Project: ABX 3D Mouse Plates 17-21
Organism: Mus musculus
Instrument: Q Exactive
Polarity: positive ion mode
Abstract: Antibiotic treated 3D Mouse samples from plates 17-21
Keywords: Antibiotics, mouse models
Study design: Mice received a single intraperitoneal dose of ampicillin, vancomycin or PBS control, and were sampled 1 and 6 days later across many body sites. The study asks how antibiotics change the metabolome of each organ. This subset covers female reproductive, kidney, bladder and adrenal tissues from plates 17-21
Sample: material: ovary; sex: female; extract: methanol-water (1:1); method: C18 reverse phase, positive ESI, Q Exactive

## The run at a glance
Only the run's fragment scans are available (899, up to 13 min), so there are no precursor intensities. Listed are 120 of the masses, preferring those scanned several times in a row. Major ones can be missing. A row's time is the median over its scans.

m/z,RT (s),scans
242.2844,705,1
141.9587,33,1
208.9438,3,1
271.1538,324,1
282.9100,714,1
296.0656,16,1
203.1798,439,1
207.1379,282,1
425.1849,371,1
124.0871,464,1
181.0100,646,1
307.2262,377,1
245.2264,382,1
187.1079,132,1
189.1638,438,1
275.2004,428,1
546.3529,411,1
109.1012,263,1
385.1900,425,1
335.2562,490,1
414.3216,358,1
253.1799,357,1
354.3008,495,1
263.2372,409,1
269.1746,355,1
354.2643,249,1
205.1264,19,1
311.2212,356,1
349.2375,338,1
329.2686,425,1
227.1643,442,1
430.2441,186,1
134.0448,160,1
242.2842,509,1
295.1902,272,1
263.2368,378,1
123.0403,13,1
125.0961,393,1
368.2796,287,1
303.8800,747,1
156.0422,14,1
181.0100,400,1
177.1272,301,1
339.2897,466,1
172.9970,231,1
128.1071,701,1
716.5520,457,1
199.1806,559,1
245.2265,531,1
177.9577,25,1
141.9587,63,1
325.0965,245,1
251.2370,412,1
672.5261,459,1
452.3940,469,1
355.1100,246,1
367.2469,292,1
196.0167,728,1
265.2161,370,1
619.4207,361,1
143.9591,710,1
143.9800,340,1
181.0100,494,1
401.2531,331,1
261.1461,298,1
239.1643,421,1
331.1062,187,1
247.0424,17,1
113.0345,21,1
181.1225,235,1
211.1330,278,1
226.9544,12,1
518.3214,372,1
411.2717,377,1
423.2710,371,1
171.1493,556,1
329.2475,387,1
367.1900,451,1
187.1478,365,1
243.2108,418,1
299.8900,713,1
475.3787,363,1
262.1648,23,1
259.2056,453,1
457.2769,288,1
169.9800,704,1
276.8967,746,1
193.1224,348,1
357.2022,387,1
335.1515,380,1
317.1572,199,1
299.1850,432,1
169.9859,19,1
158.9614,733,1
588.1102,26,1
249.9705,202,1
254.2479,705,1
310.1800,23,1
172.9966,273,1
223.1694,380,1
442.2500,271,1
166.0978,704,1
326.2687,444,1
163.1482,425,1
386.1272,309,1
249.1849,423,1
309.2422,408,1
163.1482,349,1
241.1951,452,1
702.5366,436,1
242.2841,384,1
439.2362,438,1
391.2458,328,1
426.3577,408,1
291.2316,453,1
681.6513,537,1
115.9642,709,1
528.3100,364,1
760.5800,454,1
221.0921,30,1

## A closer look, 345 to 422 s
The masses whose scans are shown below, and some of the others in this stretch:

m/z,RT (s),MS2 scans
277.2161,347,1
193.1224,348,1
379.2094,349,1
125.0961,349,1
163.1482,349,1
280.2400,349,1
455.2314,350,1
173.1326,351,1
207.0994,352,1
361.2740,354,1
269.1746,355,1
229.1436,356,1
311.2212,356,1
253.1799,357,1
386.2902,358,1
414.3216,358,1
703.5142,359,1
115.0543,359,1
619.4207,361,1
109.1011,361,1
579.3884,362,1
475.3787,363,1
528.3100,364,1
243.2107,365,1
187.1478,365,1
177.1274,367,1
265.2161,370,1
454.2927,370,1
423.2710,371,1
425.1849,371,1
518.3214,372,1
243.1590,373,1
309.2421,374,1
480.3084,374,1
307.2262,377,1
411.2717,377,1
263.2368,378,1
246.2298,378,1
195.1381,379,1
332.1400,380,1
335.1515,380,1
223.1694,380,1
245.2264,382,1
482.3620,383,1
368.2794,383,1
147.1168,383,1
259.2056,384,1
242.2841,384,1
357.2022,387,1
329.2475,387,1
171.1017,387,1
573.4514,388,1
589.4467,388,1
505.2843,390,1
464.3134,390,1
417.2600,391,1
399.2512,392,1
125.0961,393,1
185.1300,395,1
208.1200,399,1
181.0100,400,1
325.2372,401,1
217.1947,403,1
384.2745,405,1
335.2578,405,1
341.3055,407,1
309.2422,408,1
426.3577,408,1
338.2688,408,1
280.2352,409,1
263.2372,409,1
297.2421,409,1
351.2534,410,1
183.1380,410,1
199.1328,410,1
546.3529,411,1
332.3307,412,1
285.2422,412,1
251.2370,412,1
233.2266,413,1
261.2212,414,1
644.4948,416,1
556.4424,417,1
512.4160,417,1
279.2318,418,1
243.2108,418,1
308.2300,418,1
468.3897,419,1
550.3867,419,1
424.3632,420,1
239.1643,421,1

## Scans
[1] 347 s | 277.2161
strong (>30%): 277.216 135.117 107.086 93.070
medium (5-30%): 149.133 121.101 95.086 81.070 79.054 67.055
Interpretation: Ion formula C18H29O2+; adduct and structure open. Estimated probability 1.00.
Peak formulas, by exact mass:
67.055: C5H7+
79.054: C6H7+ loss of C12H22O2
81.070: C6H9+ loss of C12H20O2
93.070: C7H9+ loss of C11H20O2
95.086: C7H11+ loss of C11H18O2
107.086: C8H11+ loss of C10H18O2
121.101: C9H13+ loss of C9H16O2
135.117: C10H15+ loss of C8H14O2
149.133: C11H17+ loss of C7H12O2
277.216: precursor

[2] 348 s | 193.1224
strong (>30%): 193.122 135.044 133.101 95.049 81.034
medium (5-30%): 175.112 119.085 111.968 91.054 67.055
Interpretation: Ion formula C12H17O2+; adduct and structure open. Estimated probability 0.98.
Peak formulas, by exact mass:
67.055: C5H7+ loss of C7H10O2
81.034: C5H5O+ loss of C7H12O
91.054: C7H7+ loss of C5H10O2
95.049: C6H7O+ loss of C6H10O
119.085: C9H11+ loss of C3H6O2
133.101: C10H13+ loss of C2H4O2
135.044: C8H7O2+ loss of C4H10
175.112: C12H15O+ loss of H2O
193.122: precursor

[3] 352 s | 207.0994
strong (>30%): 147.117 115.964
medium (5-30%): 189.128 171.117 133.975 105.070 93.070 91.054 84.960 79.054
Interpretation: Small ions: 93.070 C7H9+, 79.054 C6H7+.

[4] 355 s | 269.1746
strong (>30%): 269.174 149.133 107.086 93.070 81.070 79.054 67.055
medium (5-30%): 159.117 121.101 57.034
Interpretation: Ion formula C15H25O4+; adduct and structure open. Estimated probability 1.00.
Peak formulas, by exact mass:
57.034: C3H5O+
67.055: C5H7+
79.054: C6H7+ loss of C9H18O4
81.070: C6H9+ loss of C9H16O4
93.070: C7H9+ loss of C8H16O4
107.086: C8H11+ loss of C7H14O4
121.101: C9H13+ loss of C6H12O4
149.133: C11H17+ loss of C4H8O4
159.117: C12H15+
269.174: precursor

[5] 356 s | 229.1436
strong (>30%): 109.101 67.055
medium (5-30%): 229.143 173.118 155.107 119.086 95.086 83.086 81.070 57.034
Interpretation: C12H21O4+; most likely C12H20O4 as [M+H]+. No structure assigned. Estimated probability 0.95.
Peak formulas, by exact mass:
57.034: C3H5O+ loss of C9H16O3
67.055: C5H7+ loss of C7H14O4
81.070: C6H9+ loss of C6H12O4
83.086: C6H11+ loss of C6H10O4
95.086: C7H11+ loss of C5H10O4
109.101: C8H13+ loss of C4H8O4
119.086: C9H11+
155.107: C9H15O2+ loss of C3H6O2
173.118: C9H17O3+ loss of C3H4O
229.143: precursor

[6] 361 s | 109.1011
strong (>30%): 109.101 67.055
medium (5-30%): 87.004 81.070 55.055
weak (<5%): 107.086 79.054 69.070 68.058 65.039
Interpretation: Ion formula C8H13+; adduct and structure open. Estimated probability 1.00.
Peak formulas, by exact mass:
55.055: C4H7+ loss of C4H6
67.055: C5H7+ loss of C3H6
79.054: C6H7+ loss of C2H6
81.070: C6H9+ loss of C2H4
109.101: precursor

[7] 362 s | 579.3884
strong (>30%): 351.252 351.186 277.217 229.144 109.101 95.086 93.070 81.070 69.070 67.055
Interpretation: Ion formula probably C33H55O8+. Estimated probability 0.70.
Peak formulas, by exact mass:
67.055: C5H7+
69.070: C5H9+
81.070: C6H9+
93.070: C7H9+
95.086: C7H11+
109.101: C8H13+
229.144: C12H21O4+
277.217: C18H29O2+
351.252: C21H35O4+

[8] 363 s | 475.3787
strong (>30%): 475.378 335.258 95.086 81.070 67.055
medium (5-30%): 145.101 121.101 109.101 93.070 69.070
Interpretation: Ion formula probably C30H51O4+.
Peak formulas, by exact mass:
67.055: C5H7+
69.070: C5H9+
81.070: C6H9+
93.070: C7H9+
95.086: C7H11+
109.101: C8H13+
121.101: C9H13+
145.101: C11H13+
335.258: C21H35O3+ loss of C9H16O
475.378: precursor

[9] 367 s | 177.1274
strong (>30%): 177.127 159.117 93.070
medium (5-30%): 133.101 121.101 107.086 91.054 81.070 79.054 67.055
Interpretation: Ion formula C12H17O+; adduct and structure open. Estimated probability 1.00.
Peak formulas, by exact mass:
67.055: C5H7+ loss of C7H10O
79.054: C6H7+ loss of C6H10O
81.070: C6H9+ loss of C6H8O
91.054: C7H7+ loss of C5H10O
93.070: C7H9+ loss of C5H8O
107.086: C8H11+ loss of C4H6O
121.101: C9H13+ loss of C3H4O
133.101: C10H13+ loss of C2H4O
159.117: C12H15+ loss of H2O
177.127: precursor

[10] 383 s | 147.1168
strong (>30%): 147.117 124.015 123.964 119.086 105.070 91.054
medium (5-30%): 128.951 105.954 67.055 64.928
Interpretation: Ion formula probably C11H15+. Estimated probability 0.89.
Peak formulas, by exact mass:
67.055: C5H7+ loss of C6H8
91.054: C7H7+ loss of C4H8
105.070: C8H9+ loss of C3H6
119.086: C9H11+ loss of C2H4
147.117: precursor

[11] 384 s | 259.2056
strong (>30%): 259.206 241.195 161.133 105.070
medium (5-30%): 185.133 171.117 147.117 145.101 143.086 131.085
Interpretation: Ion formula C18H27O+; adduct and structure open. Estimated probability 1.00. Class: Fatty Acyls.
Peak formulas, by exact mass:
105.070: C8H9+ loss of C10H18O
131.085: C10H11+ loss of C8H16O
143.086: C11H11+ loss of C7H16O
145.101: C11H13+ loss of C7H14O
147.117: C11H15+ loss of C7H12O
161.133: C12H17+ loss of C6H10O
171.117: C13H15+ loss of C5H12O
185.133: C14H17+ loss of C4H10O
241.195: C18H25+ loss of H2O
259.206: precursor

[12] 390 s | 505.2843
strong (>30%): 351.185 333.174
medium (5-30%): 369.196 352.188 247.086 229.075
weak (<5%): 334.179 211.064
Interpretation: Tentative formulas, best first: C26H41N4O4S+, score 0.13.

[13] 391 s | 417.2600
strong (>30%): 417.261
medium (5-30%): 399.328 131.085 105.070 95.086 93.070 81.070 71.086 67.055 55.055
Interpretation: Small ions: 131.085 C10H11+, 105.070 C8H9+, 95.086 C7H11+, 93.070 C7H9+, 81.070 C6H9+, 71.086 C5H11+, 67.055 C5H7+, 55.055 C4H7+.

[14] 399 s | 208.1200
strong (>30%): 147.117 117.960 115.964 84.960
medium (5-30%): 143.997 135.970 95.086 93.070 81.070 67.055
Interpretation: No confident match or formula.

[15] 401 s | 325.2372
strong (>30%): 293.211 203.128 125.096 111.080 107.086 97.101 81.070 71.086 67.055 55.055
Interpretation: Ion formula C19H33O4+; adduct and structure open. Estimated probability 0.99. Class: Fatty Acyls.
Peak formulas, by exact mass:
55.055: C4H7+
67.055: C5H7+
71.086: C5H11+
81.070: C6H9+
97.101: C7H13+
107.086: C8H11+
111.080: C7H11O+
125.096: C8H13O+
203.128: C10H19O4+ loss of C9H14
293.211: C18H29O3+ loss of CH4O

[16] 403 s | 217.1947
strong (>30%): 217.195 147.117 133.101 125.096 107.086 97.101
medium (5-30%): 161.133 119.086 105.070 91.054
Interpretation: Ion formula C16H25+; adduct and structure open. Estimated probability 0.98.
Peak formulas, by exact mass:
91.054: C7H7+ loss of C9H18
97.101: C7H13+ loss of C9H12
105.070: C8H9+ loss of C8H16
107.086: C8H11+ loss of C8H14
119.086: C9H11+ loss of C7H14
133.101: C10H13+ loss of C6H12
147.117: C11H15+ loss of C5H10
161.133: C12H17+ loss of C4H8
217.195: precursor

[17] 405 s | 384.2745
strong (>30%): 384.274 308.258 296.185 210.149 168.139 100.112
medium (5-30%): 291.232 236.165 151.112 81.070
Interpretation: Ion formula C21H38NO5+; adduct and structure open. Estimated probability 0.96.
Peak formulas, by exact mass:
81.070: C6H9+
100.112: C6H14N+
151.112: C10H15O+
168.139: C10H18NO+
210.149: C12H20NO2+ loss of C9H18O3
236.165: C14H22NO2+ loss of C7H16O3
291.232: C19H31O2+ loss of C2H7NO3
296.185: C16H26NO4+ loss of C5H12O
308.258: C19H34NO2+ loss of C2H4O3
384.274: precursor

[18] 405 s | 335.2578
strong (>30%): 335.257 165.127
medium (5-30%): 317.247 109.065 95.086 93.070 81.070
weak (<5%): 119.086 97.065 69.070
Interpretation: Ion formula C21H35O3+; adduct and structure open. Estimated probability 0.99.
Peak formulas, by exact mass:
69.070: C5H9+
81.070: C6H9+
93.070: C7H9+
95.086: C7H11+
97.065: C6H9O+
109.065: C7H9O+
119.086: C9H11+
165.127: C11H17O+ loss of C10H18O2
317.247: C21H33O2+ loss of H2O
335.257: precursor

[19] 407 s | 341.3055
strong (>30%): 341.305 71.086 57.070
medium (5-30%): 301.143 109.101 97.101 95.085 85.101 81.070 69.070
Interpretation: Ion formula C21H41O3+; adduct and structure open. Estimated probability 1.00. Class: Glycerolipids.
Peak formulas, by exact mass:
57.070: C4H9+
69.070: C5H9+
71.086: C5H11+
81.070: C6H9+
85.101: C6H13+
95.085: C7H11+
97.101: C7H13+
109.101: C8H13+
341.305: precursor

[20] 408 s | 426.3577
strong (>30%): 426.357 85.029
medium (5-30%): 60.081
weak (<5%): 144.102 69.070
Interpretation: Ion formula C25H48NO4+; adduct and structure open. Estimated probability 1.00. Class: Fatty Acyls.
Peak formulas, by exact mass:
60.081: C3H10N+
85.029: C4H5O2+
426.357: precursor

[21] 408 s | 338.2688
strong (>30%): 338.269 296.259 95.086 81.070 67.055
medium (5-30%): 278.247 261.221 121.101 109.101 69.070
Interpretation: Ion formula C20H36NO3+; adduct and structure open. Estimated probability 1.00.
Peak formulas, by exact mass:
67.055: C5H7+
69.070: C5H9+
81.070: C6H9+
95.086: C7H11+
109.101: C8H13+
121.101: C9H13+
261.221: C18H29O+ loss of C2H7NO2
278.247: C18H32NO+ loss of C2H4O2
296.259: C18H34NO2+ loss of C2H2O
338.269: precursor

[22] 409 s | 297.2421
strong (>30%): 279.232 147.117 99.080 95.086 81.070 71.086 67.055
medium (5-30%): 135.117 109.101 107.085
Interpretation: Ion formula C18H33O3+; adduct and structure open. Estimated probability 1.00.
Peak formulas, by exact mass:
67.055: C5H7+
71.086: C5H11+
81.070: C6H9+
95.086: C7H11+
99.080: C6H11O+ loss of C12H22O2
107.085: C8H11+ loss of C10H22O3
109.101: C8H13+ loss of C10H20O3
135.117: C10H15+ loss of C8H18O3
147.117: C11H15+
279.232: C18H31O2+ loss of H2O

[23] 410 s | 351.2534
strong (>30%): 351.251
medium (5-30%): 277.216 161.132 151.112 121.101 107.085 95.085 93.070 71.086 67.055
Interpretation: Ion formula C21H35O4+; adduct and structure open. Estimated probability 1.00.
Peak formulas, by exact mass:
67.055: C5H7+
71.086: C5H11+
93.070: C7H9+
95.085: C7H11+
107.085: C8H11+
121.101: C9H13+
151.112: C10H15O+
161.132: C12H17+ loss of C9H18O4
277.216: C18H29O2+ loss of C3H6O2
351.251: precursor

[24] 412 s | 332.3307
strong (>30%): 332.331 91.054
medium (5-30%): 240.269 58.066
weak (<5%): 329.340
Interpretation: Benzyl-dimethyl-tetradecylammonium, CCCCCCCCCCCCCC[N+](C)(C)Cc1ccccc1 or a close isomer (C23H42N, [M]+). Estimated probability 0.97. Class: Benzene and substituted derivatives.
Peak formulas, by exact mass:
58.066: C3H8N+
91.054: C7H7+
240.269: C16H34N+ loss of C7H8
332.331: precursor

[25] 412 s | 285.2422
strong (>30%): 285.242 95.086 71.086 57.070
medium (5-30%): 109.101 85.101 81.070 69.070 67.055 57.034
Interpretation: Lipid MG 14:0 (C17H34O4, [M+H-H2O]+), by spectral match.
Peak formulas, by exact mass:
57.034: C3H5O+
57.070: C4H9+
67.055: C5H7+
69.070: C5H9+
71.086: C5H11+
81.070: C6H9+
85.101: C6H13+
95.086: C7H11+ loss of C10H22O3
109.101: C8H13+ loss of C9H20O3
285.242: precursor

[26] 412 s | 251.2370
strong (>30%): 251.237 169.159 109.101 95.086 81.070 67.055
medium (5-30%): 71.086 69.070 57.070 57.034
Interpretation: Ion formula C17H31O+; adduct and structure open. Estimated probability 1.00.
Peak formulas, by exact mass:
57.034: C3H5O+ loss of C14H26
57.070: C4H9+ loss of C13H22O
67.055: C5H7+ loss of C12H24O
69.070: C5H9+ loss of C12H22O
71.086: C5H11+ loss of C12H20O
81.070: C6H9+ loss of C11H22O
95.086: C7H11+ loss of C10H20O
109.101: C8H13+ loss of C9H18O
169.159: C11H21O+ loss of C6H10
251.237: precursor

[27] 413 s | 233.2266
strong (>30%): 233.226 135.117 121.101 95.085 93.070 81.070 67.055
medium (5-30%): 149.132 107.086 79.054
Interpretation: Ion formula C17H29+; adduct and structure open. Estimated probability 1.00.
Peak formulas, by exact mass:
67.055: C5H7+ loss of C12H22
79.054: C6H7+ loss of C11H22
81.070: C6H9+ loss of C11H20
93.070: C7H9+ loss of C10H20
95.085: C7H11+ loss of C10H18
107.086: C8H11+ loss of C9H18
121.101: C9H13+ loss of C8H16
135.117: C10H15+ loss of C7H14
149.132: C11H17+ loss of C6H12
233.226: precursor

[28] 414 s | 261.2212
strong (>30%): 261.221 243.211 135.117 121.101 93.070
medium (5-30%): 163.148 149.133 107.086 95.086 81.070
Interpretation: Ion formula C18H29O+; adduct and structure open. Estimated probability 1.00.
Peak formulas, by exact mass:
81.070: C6H9+ loss of C12H20O
93.070: C7H9+ loss of C11H20O
95.086: C7H11+ loss of C11H18O
107.086: C8H11+ loss of C10H18O
121.101: C9H13+ loss of C9H16O
135.117: C10H15+ loss of C8H14O
149.133: C11H17+ loss of C7H12O
163.148: C12H19+ loss of C6H10O
243.211: C18H27+ loss of H2O
261.221: precursor

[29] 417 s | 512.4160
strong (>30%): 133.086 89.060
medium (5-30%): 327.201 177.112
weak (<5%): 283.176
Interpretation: C26H58NO8+; most likely C26H54O8 as [M+NH4]+. No structure assigned. Estimated probability 0.96. Class: Organooxygen compounds.
Peak formulas, by exact mass:
89.060: C4H9O2+
133.086: C6H13O3+
177.112: C8H17O4+
327.201: C14H31O8+ loss of C12H27N

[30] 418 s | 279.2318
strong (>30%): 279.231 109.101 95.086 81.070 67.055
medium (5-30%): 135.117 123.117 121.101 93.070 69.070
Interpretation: Ion formula C18H31O2+; adduct and structure open. Estimated probability 1.00. Class: Fatty Acyls.
Peak formulas, by exact mass:
67.055: C5H7+
69.070: C5H9+
81.070: C6H9+ loss of C12H22O2
93.070: C7H9+ loss of C11H22O2
95.086: C7H11+ loss of C11H20O2
109.101: C8H13+ loss of C10H18O2
121.101: C9H13+ loss of C9H18O2
123.117: C9H15+ loss of C9H16O2
135.117: C10H15+ loss of C8H16O2
279.231: precursor

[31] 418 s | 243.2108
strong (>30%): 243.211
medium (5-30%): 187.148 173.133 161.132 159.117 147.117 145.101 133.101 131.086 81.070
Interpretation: Ion formula C18H27+; adduct and structure open. Estimated probability 1.00.
Peak formulas, by exact mass:
81.070: C6H9+ loss of C12H18
131.086: C10H11+ loss of C8H16
133.101: C10H13+ loss of C8H14
145.101: C11H13+ loss of C7H14
147.117: C11H15+ loss of C7H12
159.117: C12H15+ loss of C6H12
161.132: C12H17+ loss of C6H10
173.133: C13H17+ loss of C5H10
187.148: C14H19+ loss of C4H8
243.211: precursor

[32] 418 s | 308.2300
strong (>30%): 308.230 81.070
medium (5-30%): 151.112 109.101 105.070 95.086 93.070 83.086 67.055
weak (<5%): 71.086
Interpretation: Ion formula C19H31O3+; adduct and structure open. The selected precursor is its M+1 isotope peak. Estimated probability 0.93.

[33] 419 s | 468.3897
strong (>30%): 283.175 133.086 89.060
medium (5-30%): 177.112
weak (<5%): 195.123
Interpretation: C24H54NO7+; most likely C24H50O7 as [M+NH4]+. No structure assigned. Estimated probability 0.90. Class: Organooxygen compounds.
Ranked candidates for C24H50O7 [M+NH4]+:
Hexaethylene glycol monododecyl ether, CCCCCCCCCCCCOCCOCCOCCOCCOCCOCCO, p=0.15
CCCCCCCCCCC(C)OCCOCCOCCOCCOCCOCCO (in silico), p=0.05
CCCCCCCC(CCCC)OCCOCCOCCOCCOCCOCCO, p=0.04
something else, p=0.76
Peak formulas, by exact mass:
195.123: C8H19O5+
283.175: C12H27O7+ loss of C12H27N

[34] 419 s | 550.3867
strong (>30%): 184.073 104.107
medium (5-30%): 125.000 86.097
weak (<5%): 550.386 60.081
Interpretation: lysophosphatidylcholine; LPC 20:1; C28H56NO7P; [M+H]+.
Peak formulas, by exact mass:
86.097: C5H12N+
104.107: C5H14NO+
125.000: C2H6O4P+
184.073: C5H15NO4P+
550.386: precursor

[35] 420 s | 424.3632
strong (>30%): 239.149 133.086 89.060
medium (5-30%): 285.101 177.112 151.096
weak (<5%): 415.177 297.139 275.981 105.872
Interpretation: Likely Laureth-5, CCCCCCCCCCCCOCCOCCOCCOCCOCCO or a close isomer (C22H46O6, [M+NH4]+). Estimated probability 0.77.
Ranked candidates for C22H46O6 [M+NH4]+:
Laureth-5, CCCCCCCCCCCCOCCOCCOCCOCCOCCO, p=0.48
CCCCCCCCCCC(C)OCCOCCOCCOCCOCCO, p=0.17
CCCCCCCCCC(CC)OCCOCCOCCOCCOCCO, p=0.09
CCCCCCCC(CCCC)OCCOCCOCCOCCOCCO, p=0.04
something else, p=0.22
Peak formulas, by exact mass:
151.096: C6H15O4+
239.149: C10H23O6+ loss of C12H27N

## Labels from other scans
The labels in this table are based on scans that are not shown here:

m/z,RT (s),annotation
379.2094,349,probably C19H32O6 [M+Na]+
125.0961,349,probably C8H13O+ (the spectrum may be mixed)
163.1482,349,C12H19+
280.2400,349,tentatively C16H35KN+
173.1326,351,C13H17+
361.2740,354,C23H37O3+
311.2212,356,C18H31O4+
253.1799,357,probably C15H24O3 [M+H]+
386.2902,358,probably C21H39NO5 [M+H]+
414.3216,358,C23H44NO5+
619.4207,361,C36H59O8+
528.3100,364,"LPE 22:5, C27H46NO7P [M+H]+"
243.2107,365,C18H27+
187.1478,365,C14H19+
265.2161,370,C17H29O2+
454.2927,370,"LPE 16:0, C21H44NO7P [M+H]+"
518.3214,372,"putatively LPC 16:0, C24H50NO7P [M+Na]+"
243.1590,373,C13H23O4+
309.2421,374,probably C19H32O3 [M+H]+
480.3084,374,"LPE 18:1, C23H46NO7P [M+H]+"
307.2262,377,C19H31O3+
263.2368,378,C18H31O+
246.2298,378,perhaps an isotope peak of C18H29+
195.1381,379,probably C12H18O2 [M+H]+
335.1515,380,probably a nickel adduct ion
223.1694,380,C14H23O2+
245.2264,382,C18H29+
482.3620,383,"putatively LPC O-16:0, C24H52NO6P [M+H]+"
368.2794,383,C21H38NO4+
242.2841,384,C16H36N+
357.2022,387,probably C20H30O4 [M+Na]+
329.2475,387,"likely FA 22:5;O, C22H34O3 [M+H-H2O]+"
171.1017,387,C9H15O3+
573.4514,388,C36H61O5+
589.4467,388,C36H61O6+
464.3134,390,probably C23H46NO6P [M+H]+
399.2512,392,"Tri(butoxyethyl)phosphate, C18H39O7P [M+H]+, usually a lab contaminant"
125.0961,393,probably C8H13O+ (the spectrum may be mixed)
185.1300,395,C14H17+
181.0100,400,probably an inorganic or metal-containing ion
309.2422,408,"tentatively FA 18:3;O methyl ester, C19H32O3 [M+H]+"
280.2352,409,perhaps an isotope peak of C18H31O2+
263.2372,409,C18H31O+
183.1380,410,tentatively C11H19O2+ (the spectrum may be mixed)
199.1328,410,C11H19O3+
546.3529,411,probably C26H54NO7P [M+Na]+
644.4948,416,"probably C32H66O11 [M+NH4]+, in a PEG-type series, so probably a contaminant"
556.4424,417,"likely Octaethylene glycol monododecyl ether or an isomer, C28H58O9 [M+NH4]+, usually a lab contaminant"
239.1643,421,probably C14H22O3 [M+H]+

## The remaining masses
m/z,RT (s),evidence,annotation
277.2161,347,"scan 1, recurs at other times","C18H29O2+ (perhaps background, or a peak's tail)"
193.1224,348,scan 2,C12H17O2+
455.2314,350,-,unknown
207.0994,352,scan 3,unknown
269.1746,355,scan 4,C15H25O4+
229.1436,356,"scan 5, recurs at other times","probably C12H20O4 [M+H]+ (perhaps background, or a peak's tail)"
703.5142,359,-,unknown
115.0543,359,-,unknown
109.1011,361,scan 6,C8H13+
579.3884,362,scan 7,tentatively C33H55O8+
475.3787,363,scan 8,tentatively C30H51O4+
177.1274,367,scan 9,C12H17O+
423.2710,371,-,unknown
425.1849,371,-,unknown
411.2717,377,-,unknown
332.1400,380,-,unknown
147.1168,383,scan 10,tentatively C11H15+
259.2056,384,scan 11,C18H27O+
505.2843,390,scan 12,unknown
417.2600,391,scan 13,unknown
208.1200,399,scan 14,unknown
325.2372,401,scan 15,C19H33O4+
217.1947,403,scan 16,C16H25+
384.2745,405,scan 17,C21H38NO5+
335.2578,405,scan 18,C21H35O3+
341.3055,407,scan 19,C21H41O3+
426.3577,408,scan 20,C25H48NO4+
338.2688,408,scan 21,C20H36NO3+
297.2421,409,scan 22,C18H33O3+
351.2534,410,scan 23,C21H35O4+
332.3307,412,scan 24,"Benzyl-dimethyl-tetradecylammonium or an isomer, C23H42N [M]+, usually a lab contaminant"
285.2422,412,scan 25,"putatively MG 14:0, C17H34O4 [M+H-H2O]+"
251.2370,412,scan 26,C17H31O+
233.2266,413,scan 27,C17H29+
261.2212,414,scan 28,C18H29O+
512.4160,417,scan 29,"probably C26H54O8 [M+NH4]+, in a PEG-type series, so probably a contaminant"
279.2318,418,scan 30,C18H31O2+
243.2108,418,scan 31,C18H27+
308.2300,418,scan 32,perhaps an isotope peak of C19H31O3+
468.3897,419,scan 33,"probably C24H50O7 [M+NH4]+, in a PEG-type series, so probably a contaminant"
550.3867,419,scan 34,"LPC 20:1, C28H56NO7P [M+H]+"
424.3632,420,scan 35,"likely Laureth-5 or an isomer, C22H46O6 [M+NH4]+, usually a lab contaminant"